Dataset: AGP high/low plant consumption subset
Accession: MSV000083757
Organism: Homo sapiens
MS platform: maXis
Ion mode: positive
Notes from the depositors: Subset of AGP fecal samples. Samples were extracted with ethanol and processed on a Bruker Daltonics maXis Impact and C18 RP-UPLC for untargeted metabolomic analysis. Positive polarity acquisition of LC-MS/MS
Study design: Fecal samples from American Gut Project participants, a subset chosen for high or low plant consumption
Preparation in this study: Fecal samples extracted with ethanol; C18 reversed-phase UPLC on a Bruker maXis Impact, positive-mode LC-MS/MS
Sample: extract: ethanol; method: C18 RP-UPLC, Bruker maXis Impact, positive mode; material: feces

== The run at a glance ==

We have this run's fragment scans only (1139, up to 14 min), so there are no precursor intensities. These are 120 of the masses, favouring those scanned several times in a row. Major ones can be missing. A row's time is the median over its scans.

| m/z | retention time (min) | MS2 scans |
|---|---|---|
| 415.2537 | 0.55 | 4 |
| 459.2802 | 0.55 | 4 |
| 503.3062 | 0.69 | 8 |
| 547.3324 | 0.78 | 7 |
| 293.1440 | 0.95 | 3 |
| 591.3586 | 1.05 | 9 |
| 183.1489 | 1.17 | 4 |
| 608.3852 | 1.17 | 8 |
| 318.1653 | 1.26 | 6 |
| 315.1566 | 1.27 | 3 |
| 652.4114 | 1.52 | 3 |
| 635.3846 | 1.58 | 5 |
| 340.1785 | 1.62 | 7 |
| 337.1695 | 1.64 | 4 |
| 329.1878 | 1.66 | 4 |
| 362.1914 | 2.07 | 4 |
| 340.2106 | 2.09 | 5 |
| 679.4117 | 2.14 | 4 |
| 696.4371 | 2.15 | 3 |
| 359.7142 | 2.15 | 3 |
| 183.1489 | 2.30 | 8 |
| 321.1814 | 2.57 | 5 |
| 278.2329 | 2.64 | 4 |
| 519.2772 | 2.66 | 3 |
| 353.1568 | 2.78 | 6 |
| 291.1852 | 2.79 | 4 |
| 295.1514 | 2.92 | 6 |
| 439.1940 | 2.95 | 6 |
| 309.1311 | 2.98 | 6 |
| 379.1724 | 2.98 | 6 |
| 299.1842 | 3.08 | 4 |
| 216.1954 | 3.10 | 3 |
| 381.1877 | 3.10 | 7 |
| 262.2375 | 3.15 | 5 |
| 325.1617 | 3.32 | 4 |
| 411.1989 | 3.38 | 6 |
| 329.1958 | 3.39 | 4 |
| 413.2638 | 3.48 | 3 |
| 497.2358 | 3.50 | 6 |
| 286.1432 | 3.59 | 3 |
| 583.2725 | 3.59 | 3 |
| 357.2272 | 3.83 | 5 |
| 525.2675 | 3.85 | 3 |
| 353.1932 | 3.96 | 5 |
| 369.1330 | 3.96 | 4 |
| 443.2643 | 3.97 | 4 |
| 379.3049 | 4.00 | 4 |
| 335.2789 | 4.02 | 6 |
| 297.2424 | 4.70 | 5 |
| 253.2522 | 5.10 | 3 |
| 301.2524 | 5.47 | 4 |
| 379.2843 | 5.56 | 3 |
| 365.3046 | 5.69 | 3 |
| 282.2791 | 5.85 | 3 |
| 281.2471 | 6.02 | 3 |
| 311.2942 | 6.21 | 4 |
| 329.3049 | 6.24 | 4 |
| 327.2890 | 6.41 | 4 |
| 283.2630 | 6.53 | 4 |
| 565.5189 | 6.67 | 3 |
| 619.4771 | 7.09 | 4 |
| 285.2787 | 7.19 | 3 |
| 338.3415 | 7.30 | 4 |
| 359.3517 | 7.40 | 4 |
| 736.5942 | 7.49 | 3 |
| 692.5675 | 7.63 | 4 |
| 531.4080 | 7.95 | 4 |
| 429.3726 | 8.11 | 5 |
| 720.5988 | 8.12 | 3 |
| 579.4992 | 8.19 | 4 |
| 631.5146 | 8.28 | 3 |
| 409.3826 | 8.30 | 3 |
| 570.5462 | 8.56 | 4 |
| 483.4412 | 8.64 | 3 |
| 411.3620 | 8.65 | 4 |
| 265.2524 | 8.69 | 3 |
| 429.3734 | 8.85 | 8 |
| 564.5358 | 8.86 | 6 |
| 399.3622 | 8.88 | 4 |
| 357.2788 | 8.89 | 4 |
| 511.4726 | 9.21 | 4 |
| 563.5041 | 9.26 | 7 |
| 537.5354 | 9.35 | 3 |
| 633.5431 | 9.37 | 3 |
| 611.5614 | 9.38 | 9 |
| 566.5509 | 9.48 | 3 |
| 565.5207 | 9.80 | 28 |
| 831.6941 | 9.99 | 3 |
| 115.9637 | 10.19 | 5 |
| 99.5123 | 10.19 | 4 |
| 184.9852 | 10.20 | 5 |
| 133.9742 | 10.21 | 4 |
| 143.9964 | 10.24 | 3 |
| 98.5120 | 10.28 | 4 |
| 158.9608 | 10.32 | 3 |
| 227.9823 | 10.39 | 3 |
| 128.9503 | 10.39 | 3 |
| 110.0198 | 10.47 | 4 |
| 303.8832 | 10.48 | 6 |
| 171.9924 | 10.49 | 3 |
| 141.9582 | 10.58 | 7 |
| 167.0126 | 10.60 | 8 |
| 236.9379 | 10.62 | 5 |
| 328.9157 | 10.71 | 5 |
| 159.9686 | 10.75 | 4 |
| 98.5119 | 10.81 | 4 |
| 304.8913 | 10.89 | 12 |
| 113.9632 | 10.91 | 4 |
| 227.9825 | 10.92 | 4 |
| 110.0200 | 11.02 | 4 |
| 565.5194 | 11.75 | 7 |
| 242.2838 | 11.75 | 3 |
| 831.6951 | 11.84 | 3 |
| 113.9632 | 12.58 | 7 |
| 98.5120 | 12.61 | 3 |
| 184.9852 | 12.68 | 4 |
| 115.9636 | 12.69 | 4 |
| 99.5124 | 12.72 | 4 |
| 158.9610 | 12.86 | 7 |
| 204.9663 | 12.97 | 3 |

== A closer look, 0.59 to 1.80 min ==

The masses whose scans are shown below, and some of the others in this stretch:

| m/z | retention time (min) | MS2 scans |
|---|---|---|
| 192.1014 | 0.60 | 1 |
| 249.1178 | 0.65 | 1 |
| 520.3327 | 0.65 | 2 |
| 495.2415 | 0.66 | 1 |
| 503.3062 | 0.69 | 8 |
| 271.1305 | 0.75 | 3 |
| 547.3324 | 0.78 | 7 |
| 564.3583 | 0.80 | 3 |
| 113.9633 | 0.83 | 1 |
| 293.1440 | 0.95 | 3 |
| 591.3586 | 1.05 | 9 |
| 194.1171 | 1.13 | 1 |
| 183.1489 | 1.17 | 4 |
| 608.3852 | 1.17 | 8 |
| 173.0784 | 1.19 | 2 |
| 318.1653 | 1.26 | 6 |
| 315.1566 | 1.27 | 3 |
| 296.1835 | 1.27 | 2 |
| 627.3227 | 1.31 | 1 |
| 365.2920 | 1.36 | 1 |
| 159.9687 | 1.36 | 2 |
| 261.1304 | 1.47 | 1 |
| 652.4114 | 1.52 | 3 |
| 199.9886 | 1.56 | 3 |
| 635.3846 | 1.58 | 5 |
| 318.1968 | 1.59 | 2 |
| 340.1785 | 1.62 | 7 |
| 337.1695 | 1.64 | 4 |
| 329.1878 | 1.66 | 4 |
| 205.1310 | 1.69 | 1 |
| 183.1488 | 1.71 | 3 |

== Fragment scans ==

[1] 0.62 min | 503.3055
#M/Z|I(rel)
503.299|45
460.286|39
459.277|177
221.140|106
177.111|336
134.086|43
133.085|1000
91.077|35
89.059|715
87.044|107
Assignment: Tentatively undecaethylene glycol, OCCOCCOCCOCCOCCOCCOCCOCCOCCOCCOCCO (C22H46O12, [M+H]+). (p = 0.66). Likely class: Organooxygen compounds.
Candidates for C22H46O12 [M+H]+, with the chance of each: undecaethylene glycol, OCCOCCOCCOCCOCCOCCOCCOCCOCCOCCOCCO 66%; something else 34%
Fragment ions: 87.044: C4H7O2+; 89.059: C4H9O2+; 133.085: C6H13O3+; 459.277: C20H43O11+

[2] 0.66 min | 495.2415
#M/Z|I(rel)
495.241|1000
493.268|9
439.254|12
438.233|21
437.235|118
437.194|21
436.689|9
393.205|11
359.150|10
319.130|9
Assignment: Tentative composition C20H40NaO12+. A better scan would help confirm this. (p = 0.72)

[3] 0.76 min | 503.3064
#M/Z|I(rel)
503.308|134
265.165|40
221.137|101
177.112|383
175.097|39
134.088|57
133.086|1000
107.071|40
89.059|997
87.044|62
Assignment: [M+H]+, C22H46O12, C(COCCOCCOCCOCCOCCOCCO)OCCOCCOCCOCCO, undecaethylene glycol [level 2]. Compound class: Organic oxygen compounds > Organooxygen compounds.
Fragment ions: 87.044: C4H7O2+; 89.059: C4H9O2+ (*CCOCCO); 107.071: C4H11O3+ (*OCCOCCO); 133.086: C6H13O3+ (*CCOCCOCCO); 175.097: C8H15O4+; 177.112: C8H17O4+ (*CCOCCOCCOCCO); 221.137: C10H21O5+ (*CCOCCOCCOCCOCCO); 503.308: C22H47O12+ (precursor)

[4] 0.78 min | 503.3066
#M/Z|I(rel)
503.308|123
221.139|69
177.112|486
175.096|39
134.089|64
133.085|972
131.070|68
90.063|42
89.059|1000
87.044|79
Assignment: Neutral formula C22H46O12 ([M+H]+); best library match undecaethylene glycol, SMILES OCCOCCOCCOCCOCCOCCOCCOCCOCCOCCOCCO. Compound class: Organooxygen compounds.
Fragment ions: 87.044: C4H7O2+; 89.059: C4H9O2+ (*CCOCCO); 131.070: C6H11O3+; 133.085: C6H13O3+ (*CCOCCOCCO); 175.096: C8H15O4+; 177.112: C8H17O4+ (*CCOCCOCCOCCO); 503.308: C22H47O12+ (precursor)

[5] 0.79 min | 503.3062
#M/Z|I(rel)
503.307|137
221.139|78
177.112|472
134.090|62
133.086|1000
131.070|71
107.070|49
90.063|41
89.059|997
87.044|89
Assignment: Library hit: undecaethylene glycol; C22H46O12; [M+H]+; C(COCCOCCOCCOCCOCCOCCOCCOCCOCCO)OCCO. (Organic oxygen compounds > Organooxygen compounds).
Fragment ions: 87.044: C4H7O2+; 89.059: C4H9O2+ (*CCOCCO); 107.070: C4H11O3+ (*OCCOCCO); 131.070: C6H11O3+; 133.086: C6H13O3+ (*CCOCCOCCO); 177.112: C8H17O4+ (*CCOCCOCCOCCO); 503.307: C22H47O12+ (precursor)

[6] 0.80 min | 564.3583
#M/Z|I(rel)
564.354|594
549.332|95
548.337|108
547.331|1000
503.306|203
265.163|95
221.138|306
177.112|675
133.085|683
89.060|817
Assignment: C24H50O13, [M+NH4]+: dodecaethylene glycol or an isomer (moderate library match). OCCOCCOCCOCCOCCOCCOCCOCCOCCOCCOCCOCCO. Belongs to Organooxygen compounds.
Fragment ions: 89.060: C4H9O2+; 133.085: C6H13O3+; 177.112: C8H17O4+; 221.138: C10H21O5+; 265.163: C12H25O6+; 503.306: C22H47O12+; 547.331: C24H51O13+

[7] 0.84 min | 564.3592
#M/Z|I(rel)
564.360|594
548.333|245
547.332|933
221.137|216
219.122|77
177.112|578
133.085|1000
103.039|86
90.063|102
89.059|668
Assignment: Tentative: dodecaethylene glycol (C24H50O13, [M+NH4]+), OCCOCCOCCOCCOCCOCCOCCOCCOCCOCCOCCOCCO, or a close isomer. Compound class: Organooxygen compounds.
Fragment ions: 89.059: C4H9O2+; 133.085: C6H13O3+; 177.112: C8H17O4+; 221.137: C10H21O5+; 547.332: C24H51O13+; 564.360: C24H54NO13+ (precursor)

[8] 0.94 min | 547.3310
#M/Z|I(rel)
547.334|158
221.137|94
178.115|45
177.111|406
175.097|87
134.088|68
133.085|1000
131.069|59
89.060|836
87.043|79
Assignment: Elutes with scan 6, and together they fit one molecule, C24H50O13, as [M+NH4]+ there and [M+H]+ here. So this ion is probably C24H51O13+.
Fragment ions: 87.043: C4H7O2+; 89.060: C4H9O2+; 131.069: C6H11O3+; 133.085: C6H13O3+; 175.097: C8H15O4+; 177.111: C8H17O4+; 221.137: C10H21O5+; 547.334: C24H51O13+ (precursor)

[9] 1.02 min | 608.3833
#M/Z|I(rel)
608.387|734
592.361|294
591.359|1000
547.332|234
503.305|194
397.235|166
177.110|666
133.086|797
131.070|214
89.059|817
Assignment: HO-PEG13-OH, OCCOCCOCCOCCOCCOCCOCCOCCOCCOCCOCCOCCOCCO; C26H54O14, [M+NH4]+. No standard was run. (p = 0.96). Likely class: Organooxygen compounds.
Candidates for C26H54O14 [M+NH4]+, with the chance of each: HO-PEG13-OH, OCCOCCOCCOCCOCCOCCOCCOCCOCCOCCOCCOCCOCCO 96%; something else 4%
Fragment ions: 89.059: C4H9O2+ (*CCOCCO); 131.070: C6H11O3+; 133.086: C6H13O3+ (*CCOCCOCCO); 503.305: C22H47O12+ (*OCCOCCOCCOCCOCCOCCOCCOCCOCCOCCOCCO); 547.332: C24H51O13+ (*OCCOCCOCCOCCOCCOCCOCCOCCOCCOCCOCCOCCO); 591.359: C26H55O14+; 608.387: C26H58NO14+ (precursor)

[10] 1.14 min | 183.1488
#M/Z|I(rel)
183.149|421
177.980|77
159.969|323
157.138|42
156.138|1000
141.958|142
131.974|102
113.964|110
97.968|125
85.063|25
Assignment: Ion C10H19N2O+, likely [M+H]+ of C10H18N2O; structure open. (p = 0.92).
Fragment ions: 156.138: C9H18NO+; 183.149: C10H19N2O+ (precursor)

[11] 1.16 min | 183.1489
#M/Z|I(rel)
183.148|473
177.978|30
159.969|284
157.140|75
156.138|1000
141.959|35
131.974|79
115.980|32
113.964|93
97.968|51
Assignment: Ion C10H19N2O+, likely [M+H]+ of C10H18N2O; structure open. (p = 0.92).
Fragment ions: 156.138: C9H18NO+; 183.148: C10H19N2O+ (precursor)

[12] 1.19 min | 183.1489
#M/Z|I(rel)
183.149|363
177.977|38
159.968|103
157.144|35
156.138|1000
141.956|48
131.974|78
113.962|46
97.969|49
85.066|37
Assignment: Ion C10H19N2O+, likely [M+H]+ of C10H18N2O; structure open. (p = 0.92).
Fragment ions: 156.138: C9H18NO+; 183.149: C10H19N2O+ (precursor)

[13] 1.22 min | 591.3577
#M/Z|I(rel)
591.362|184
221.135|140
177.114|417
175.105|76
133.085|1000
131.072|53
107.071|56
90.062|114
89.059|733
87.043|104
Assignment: Likely HO-PEG13-OH, OCCOCCOCCOCCOCCOCCOCCOCCOCCOCCOCCOCCOCCO (C26H54O14, [M+H]+). (p = 0.87). Likely class: Organooxygen compounds. A better scan would help confirm this.
Candidates for C26H54O14 [M+H]+, with the chance of each: HO-PEG13-OH, OCCOCCOCCOCCOCCOCCOCCOCCOCCOCCOCCOCCOCCO 87%; something else 13%
Fragment ions: 89.059: C4H9O2+ (*CCOCCO); 107.071: C4H11O3+ (*OCCOCCO); 133.085: C6H13O3+ (*CCOCCOCCO); 591.362: C26H55O14+ (precursor)

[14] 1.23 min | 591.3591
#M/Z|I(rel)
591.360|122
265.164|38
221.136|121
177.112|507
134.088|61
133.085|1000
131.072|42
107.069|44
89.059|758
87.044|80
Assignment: The ion is C26H55O14+. (p = 1.00). Likely class: Organooxygen compounds.
Fragment ions: 87.044: C4H7O2+; 89.059: C4H9O2+; 107.069: C4H11O3+; 133.085: C6H13O3+; 177.112: C8H17O4+; 591.360: C26H55O14+ (precursor)

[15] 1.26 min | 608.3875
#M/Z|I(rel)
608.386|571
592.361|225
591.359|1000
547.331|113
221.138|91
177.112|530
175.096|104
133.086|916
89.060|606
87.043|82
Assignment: HO-PEG13-OH, OCCOCCOCCOCCOCCOCCOCCOCCOCCOCCOCCOCCOCCO or a close isomer (C26H54O14, [M+NH4]+). (p = 0.94). Likely class: Organooxygen compounds.
Candidates for C26H54O14 [M+NH4]+, with the chance of each: HO-PEG13-OH, OCCOCCOCCOCCOCCOCCOCCOCCOCCOCCOCCOCCOCCO 43%; something else 57%
Fragment ions: 89.060: C4H9O2+; 133.086: C6H13O3+; 175.096: C8H15O4+; 177.112: C8H17O4+; 221.138: C10H21O5+; 547.331: C24H51O13+; 591.359: C26H55O14+; 608.386: C26H58NO14+ (precursor)

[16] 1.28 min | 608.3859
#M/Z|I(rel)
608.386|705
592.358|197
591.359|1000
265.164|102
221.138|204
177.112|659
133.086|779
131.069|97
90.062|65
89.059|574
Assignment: HO-PEG13-OH, OCCOCCOCCOCCOCCOCCOCCOCCOCCOCCOCCOCCOCCO or a close isomer (C26H54O14, [M+NH4]+). (p = 0.94). Likely class: Organooxygen compounds.
Candidates for C26H54O14 [M+NH4]+, with the chance of each: HO-PEG13-OH, OCCOCCOCCOCCOCCOCCOCCOCCOCCOCCOCCOCCOCCO 43%; something else 57%
Fragment ions: 89.059: C4H9O2+; 131.069: C6H11O3+; 133.086: C6H13O3+; 177.112: C8H17O4+; 221.138: C10H21O5+; 265.164: C12H25O6+; 591.359: C26H55O14+; 608.386: C26H58NO14+ (precursor)

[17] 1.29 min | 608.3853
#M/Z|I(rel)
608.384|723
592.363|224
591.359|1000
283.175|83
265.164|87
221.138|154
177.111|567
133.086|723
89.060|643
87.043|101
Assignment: HO-PEG13-OH, OCCOCCOCCOCCOCCOCCOCCOCCOCCOCCOCCOCCOCCO or a close isomer (C26H54O14, [M+NH4]+). (p = 0.94). Likely class: Organooxygen compounds.
Candidates for C26H54O14 [M+NH4]+, with the chance of each: HO-PEG13-OH, OCCOCCOCCOCCOCCOCCOCCOCCOCCOCCOCCOCCOCCO 43%; something else 57%
Fragment ions: 89.060: C4H9O2+; 133.086: C6H13O3+; 177.111: C8H17O4+; 221.138: C10H21O5+; 265.164: C12H25O6+; 283.175: C12H27O7+; 591.359: C26H55O14+; 608.384: C26H58NO14+ (precursor)

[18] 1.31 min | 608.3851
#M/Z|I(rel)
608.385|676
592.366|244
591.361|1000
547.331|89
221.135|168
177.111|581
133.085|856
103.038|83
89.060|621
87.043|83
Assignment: Tentative composition C26H58NO14+. This ion alone may not settle the call. (p = 0.78).
Fragment ions: 87.043: C4H7O2+; 89.060: C4H9O2+; 103.038: C4H7O3+; 133.085: C6H13O3+; 177.111: C8H17O4+; 547.331: C24H51O13+; 608.385: C26H58NO14+ (precursor)

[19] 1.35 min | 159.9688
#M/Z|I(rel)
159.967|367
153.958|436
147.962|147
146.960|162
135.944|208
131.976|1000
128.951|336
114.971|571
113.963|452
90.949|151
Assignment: Reads as inorganic or metal-containing ion. (p = 0.80)

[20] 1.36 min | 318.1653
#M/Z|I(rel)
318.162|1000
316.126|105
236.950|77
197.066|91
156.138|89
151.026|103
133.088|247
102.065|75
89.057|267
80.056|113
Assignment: Low-mass fragments fit 156.138 C9H18NO+.

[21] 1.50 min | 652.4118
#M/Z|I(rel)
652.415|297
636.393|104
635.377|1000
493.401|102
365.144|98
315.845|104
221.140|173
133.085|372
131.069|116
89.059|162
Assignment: The ion is C28H62NO15+. A better scan would help confirm this.

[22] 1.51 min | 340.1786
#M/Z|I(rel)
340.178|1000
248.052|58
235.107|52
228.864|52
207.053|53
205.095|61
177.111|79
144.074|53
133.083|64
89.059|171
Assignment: Low-mass fragments fit 89.059 C4H9O2+. Often a marker: 89.059 (polyethylene glycol unit); isomers are possible.

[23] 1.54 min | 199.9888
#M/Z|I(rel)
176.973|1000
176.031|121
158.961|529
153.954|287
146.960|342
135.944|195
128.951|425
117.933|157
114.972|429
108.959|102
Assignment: Reads as inorganic or metal-containing ion. (p = 0.80)

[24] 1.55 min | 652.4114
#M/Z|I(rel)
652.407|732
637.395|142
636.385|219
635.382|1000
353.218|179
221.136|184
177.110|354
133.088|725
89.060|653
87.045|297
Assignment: The ion is C28H62NO15+. (p = 0.99). Likely class: Organooxygen compounds.
Fragment ions: 87.045: C4H7O2+; 89.060: C4H9O2+; 353.218: C19H31NO5+•; 635.382: C28H59O15+; 652.407: C28H62NO15+ (precursor)

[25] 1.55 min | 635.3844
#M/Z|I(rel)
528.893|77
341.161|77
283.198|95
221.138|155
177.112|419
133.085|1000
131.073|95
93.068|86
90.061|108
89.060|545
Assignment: Likely HO-PEG14-OH, OCCOCCOCCOCCOCCOCCOCCOCCOCCOCCOCCOCCOCCOCCO (C28H58O15, [M+H]+). (p = 0.78). Likely class: Organooxygen compounds. A better scan would help confirm this.
Candidates for C28H58O15 [M+H]+, with the chance of each: HO-PEG14-OH, OCCOCCOCCOCCOCCOCCOCCOCCOCCOCCOCCOCCOCCOCCO 78%; something else 22%
Fragment ions: 89.060: C4H9O2+ (*CCOCCO); 133.085: C6H13O3+ (*CCOCCOCCO); 177.112: C8H17O4+ (*CCOCCOCCOCCO); 221.138: C10H21O5+ (*CCOCCOCCOCCOCCO)

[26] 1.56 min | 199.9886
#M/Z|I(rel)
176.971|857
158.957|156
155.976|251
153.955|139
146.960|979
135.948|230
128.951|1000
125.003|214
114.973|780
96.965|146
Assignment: Reads as inorganic or metal-containing ion. (p = 0.80)

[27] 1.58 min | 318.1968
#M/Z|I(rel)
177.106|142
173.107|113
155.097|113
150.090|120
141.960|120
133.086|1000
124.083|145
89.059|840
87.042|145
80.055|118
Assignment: Low-mass fragments fit 173.107 C11H13N2+, 89.059 C4H9O2+. Often a marker: 89.059 (polyethylene glycol unit); isomers are possible.

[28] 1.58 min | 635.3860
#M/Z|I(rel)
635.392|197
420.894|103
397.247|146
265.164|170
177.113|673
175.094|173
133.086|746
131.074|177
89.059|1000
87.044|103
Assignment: Likely HO-PEG14-OH, OCCOCCOCCOCCOCCOCCOCCOCCOCCOCCOCCOCCOCCOCCO (C28H58O15, [M+H]+). (p = 0.77). Likely class: Organooxygen compounds. A better scan would help confirm this.
Candidates for C28H58O15 [M+H]+, with the chance of each: HO-PEG14-OH, OCCOCCOCCOCCOCCOCCOCCOCCOCCOCCOCCOCCOCCOCCO 77%; something else 23%
Fragment ions: 87.044: C4H7O2+; 89.059: C4H9O2+ (*CCOCCO); 133.086: C6H13O3+ (*CCOCCOCCO); 265.164: C12H25O6+ (*CCOCCOCCOCCOCCOCCO)

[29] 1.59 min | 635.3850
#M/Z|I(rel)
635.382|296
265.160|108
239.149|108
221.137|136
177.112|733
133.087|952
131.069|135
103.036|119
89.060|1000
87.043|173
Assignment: Tentatively HO-PEG14-OH, OCCOCCOCCOCCOCCOCCOCCOCCOCCOCCOCCOCCOCCOCCO (C28H58O15, [M+H]+). (p = 0.64). Likely class: Organooxygen compounds.
Candidates for C28H58O15 [M+H]+, with the chance of each: HO-PEG14-OH, OCCOCCOCCOCCOCCOCCOCCOCCOCCOCCOCCOCCOCCOCCO 64%; something else 36%
Fragment ions: 87.043: C4H7O2+; 89.060: C4H9O2+; 131.069: C6H11O3+; 177.112: C8H17O4+; 239.149: C10H23O6+; 635.382: C28H59O15+ (precursor)

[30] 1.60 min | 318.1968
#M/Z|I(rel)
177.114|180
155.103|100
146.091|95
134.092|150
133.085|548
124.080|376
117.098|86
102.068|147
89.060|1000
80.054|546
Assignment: Low-mass fragments fit 89.060 C4H9O2+. Often a marker: 89.060 (polyethylene glycol unit); isomers are possible.

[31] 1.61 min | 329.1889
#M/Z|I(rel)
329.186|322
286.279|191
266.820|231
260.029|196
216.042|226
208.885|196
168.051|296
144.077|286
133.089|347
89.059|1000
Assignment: Low-mass fragments fit 89.059 C4H9O2+. Often a marker: 89.059 (polyethylene glycol unit); isomers are possible.

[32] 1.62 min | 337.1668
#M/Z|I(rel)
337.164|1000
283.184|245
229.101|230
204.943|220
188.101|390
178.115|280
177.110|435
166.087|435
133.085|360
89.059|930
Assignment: Low-mass fragments fit 89.059 C4H9O2+. Often a marker: 89.059 (polyethylene glycol unit); isomers are possible.

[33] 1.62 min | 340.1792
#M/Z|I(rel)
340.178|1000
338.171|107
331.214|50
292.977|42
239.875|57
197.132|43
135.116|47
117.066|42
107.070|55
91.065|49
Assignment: Low-mass fragments fit 107.070 C4H11O3+.

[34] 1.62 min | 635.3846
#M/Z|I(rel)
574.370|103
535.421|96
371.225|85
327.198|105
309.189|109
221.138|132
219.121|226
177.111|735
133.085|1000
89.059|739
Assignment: Tentatively HO-PEG14-OH, OCCOCCOCCOCCOCCOCCOCCOCCOCCOCCOCCOCCOCCOCCO (C28H58O15, [M+H]+). (p = 0.63). Likely class: Organooxygen compounds.
Candidates for C28H58O15 [M+H]+, with the chance of each: HO-PEG14-OH, OCCOCCOCCOCCOCCOCCOCCOCCOCCOCCOCCOCCOCCOCCO 63%; something else 37%
Fragment ions: 89.059: C4H9O2+; 133.085: C6H13O3+; 177.111: C8H17O4+; 219.121: C10H19O5+; 221.138: C10H21O5+; 309.189: C14H29O7+

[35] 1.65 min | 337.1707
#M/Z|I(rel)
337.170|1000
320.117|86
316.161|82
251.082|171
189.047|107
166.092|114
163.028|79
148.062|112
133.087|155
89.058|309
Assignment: No annotation.

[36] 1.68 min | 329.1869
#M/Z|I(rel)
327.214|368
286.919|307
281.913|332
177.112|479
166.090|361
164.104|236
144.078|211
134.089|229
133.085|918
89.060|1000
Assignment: Low-mass fragments fit 89.060 C4H9O2+. Often a marker: 89.060 (polyethylene glycol unit); isomers are possible. Tentative formulas, best first: C17H30O4P+, score 0.11.

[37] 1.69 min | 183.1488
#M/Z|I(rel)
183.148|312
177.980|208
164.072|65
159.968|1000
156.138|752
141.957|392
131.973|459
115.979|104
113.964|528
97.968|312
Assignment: Ion C10H19N2O+, likely [M+H]+ of C10H18N2O; structure open. Some main peaks are unassigned, so the spectrum may be mixed.

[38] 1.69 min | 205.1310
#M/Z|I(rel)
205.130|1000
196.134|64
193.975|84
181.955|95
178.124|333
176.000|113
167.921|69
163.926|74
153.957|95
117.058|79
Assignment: Appears at about the same time as scan 37, and the two masses fit one molecule, C10H18N2O, as [M+H]+ there and [M+Na]+ here. So this ion is probably C10H18N2NaO+.

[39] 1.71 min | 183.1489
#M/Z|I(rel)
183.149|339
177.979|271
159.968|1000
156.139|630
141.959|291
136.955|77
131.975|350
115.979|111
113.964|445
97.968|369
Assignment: Tentative composition C10H19N2O+. The call may need more than this one scan. Some main peaks are unassigned, so the spectrum may be mixed.

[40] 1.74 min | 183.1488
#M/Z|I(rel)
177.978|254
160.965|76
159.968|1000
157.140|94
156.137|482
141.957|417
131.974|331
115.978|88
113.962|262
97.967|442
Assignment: Tentative composition C10H19N2O+. The call may need more than this one scan. Some main peaks are unassigned, so the spectrum may be mixed.

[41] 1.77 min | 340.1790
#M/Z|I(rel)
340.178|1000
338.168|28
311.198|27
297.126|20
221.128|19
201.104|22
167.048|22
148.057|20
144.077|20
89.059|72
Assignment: Low-mass fragments fit 89.059 C4H9O2+. Often a marker: 89.059 (polyethylene glycol unit); isomers are possible.

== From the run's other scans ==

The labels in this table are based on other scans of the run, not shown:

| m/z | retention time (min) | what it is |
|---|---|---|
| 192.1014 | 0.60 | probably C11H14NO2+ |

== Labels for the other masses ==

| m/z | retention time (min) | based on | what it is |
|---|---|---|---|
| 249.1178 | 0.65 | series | probably a PEG-type polymer or detergent, in a series 44.026 Da apart in neutral mass |
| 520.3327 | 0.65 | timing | probably [M+NH4]+ of the molecule that gives 503.3062 (putatively undecaethylene glycol), usually a lab contaminant |
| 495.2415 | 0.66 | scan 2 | tentatively C20H40NaO12+ |
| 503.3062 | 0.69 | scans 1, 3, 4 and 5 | putatively undecaethylene glycol, C22H46O12 [M+H]+, usually a lab contaminant |
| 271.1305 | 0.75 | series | probably a PEG-type polymer or detergent, in a series 44.026 Da apart in neutral mass |
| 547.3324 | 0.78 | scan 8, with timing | probably [M+H]+ of the molecule that gives 564.3583 (tentatively dodecaethylene glycol or an isomer), usually a lab contaminant |
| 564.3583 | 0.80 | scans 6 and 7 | tentatively dodecaethylene glycol or an isomer, C24H50O13 [M+NH4]+, usually a lab contaminant |
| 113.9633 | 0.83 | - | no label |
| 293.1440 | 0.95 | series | probably a PEG-type polymer or detergent, in a series 44.026 Da apart in neutral mass |
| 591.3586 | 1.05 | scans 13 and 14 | likely HO-PEG13-OH, C26H54O14 [M+H]+, usually a lab contaminant |
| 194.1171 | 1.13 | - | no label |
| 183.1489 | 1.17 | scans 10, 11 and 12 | probably C10H18N2O [M+H]+ |
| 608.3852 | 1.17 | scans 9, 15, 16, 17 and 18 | HO-PEG13-OH, C26H54O14 [M+NH4]+, usually a lab contaminant |
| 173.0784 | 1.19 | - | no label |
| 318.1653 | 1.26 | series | probably a PEG-type polymer or detergent, in a series 44.026 Da apart in neutral mass |
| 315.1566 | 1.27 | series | probably a PEG-type polymer or detergent, in a series 44.026 Da apart in neutral mass |
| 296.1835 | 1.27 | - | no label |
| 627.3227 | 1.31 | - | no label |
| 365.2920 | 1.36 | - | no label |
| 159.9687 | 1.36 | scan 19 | probably an inorganic or metal-containing ion |
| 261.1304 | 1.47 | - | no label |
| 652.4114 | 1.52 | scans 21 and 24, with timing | probably [M+NH4]+ of the molecule that gives 635.3846 (likely HO-PEG14-OH), usually a lab contaminant |
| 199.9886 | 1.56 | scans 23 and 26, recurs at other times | probably an inorganic or metal-containing ion (perhaps background, or a peak's tail) |
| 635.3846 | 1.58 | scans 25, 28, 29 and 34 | likely HO-PEG14-OH, C28H58O15 [M+H]+, usually a lab contaminant |
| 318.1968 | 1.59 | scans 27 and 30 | no label |
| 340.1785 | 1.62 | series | probably a PEG-type polymer or detergent, in a series 44.026 Da apart in neutral mass |
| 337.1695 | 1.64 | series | probably a PEG-type polymer or detergent, in a series 44.026 Da apart in neutral mass |
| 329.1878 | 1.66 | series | probably a PEG-type polymer or detergent, in a series 44.026 Da apart in neutral mass |
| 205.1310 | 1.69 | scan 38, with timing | probably [M+Na]+ of the molecule that gives 183.1488 (C10H18N2O) |
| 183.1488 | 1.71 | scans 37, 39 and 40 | probably C10H18N2O [M+H]+ (the spectrum may be mixed) |

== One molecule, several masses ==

- At 0.69 min, 2 masses probably come from one molecule, putatively undecaethylene glycol (C22H46O12), usually a lab contaminant: 503.3062 [M+H]+ and 520.3327 [M+NH4]+.
- At 0.80 min, 2 masses probably come from one molecule, tentatively dodecaethylene glycol or an isomer (C24H50O13), usually a lab contaminant: 564.3583 [M+NH4]+ and 547.3324 [M+H]+.
- At 1.58 min, 2 masses probably come from one molecule, likely HO-PEG14-OH (C28H58O15), usually a lab contaminant: 635.3846 [M+H]+ and 652.4114 [M+NH4]+.
- At 1.71 min, 2 masses probably come from one molecule, C10H18N2O: 183.1488 [M+H]+ and 205.1310 [M+Na]+.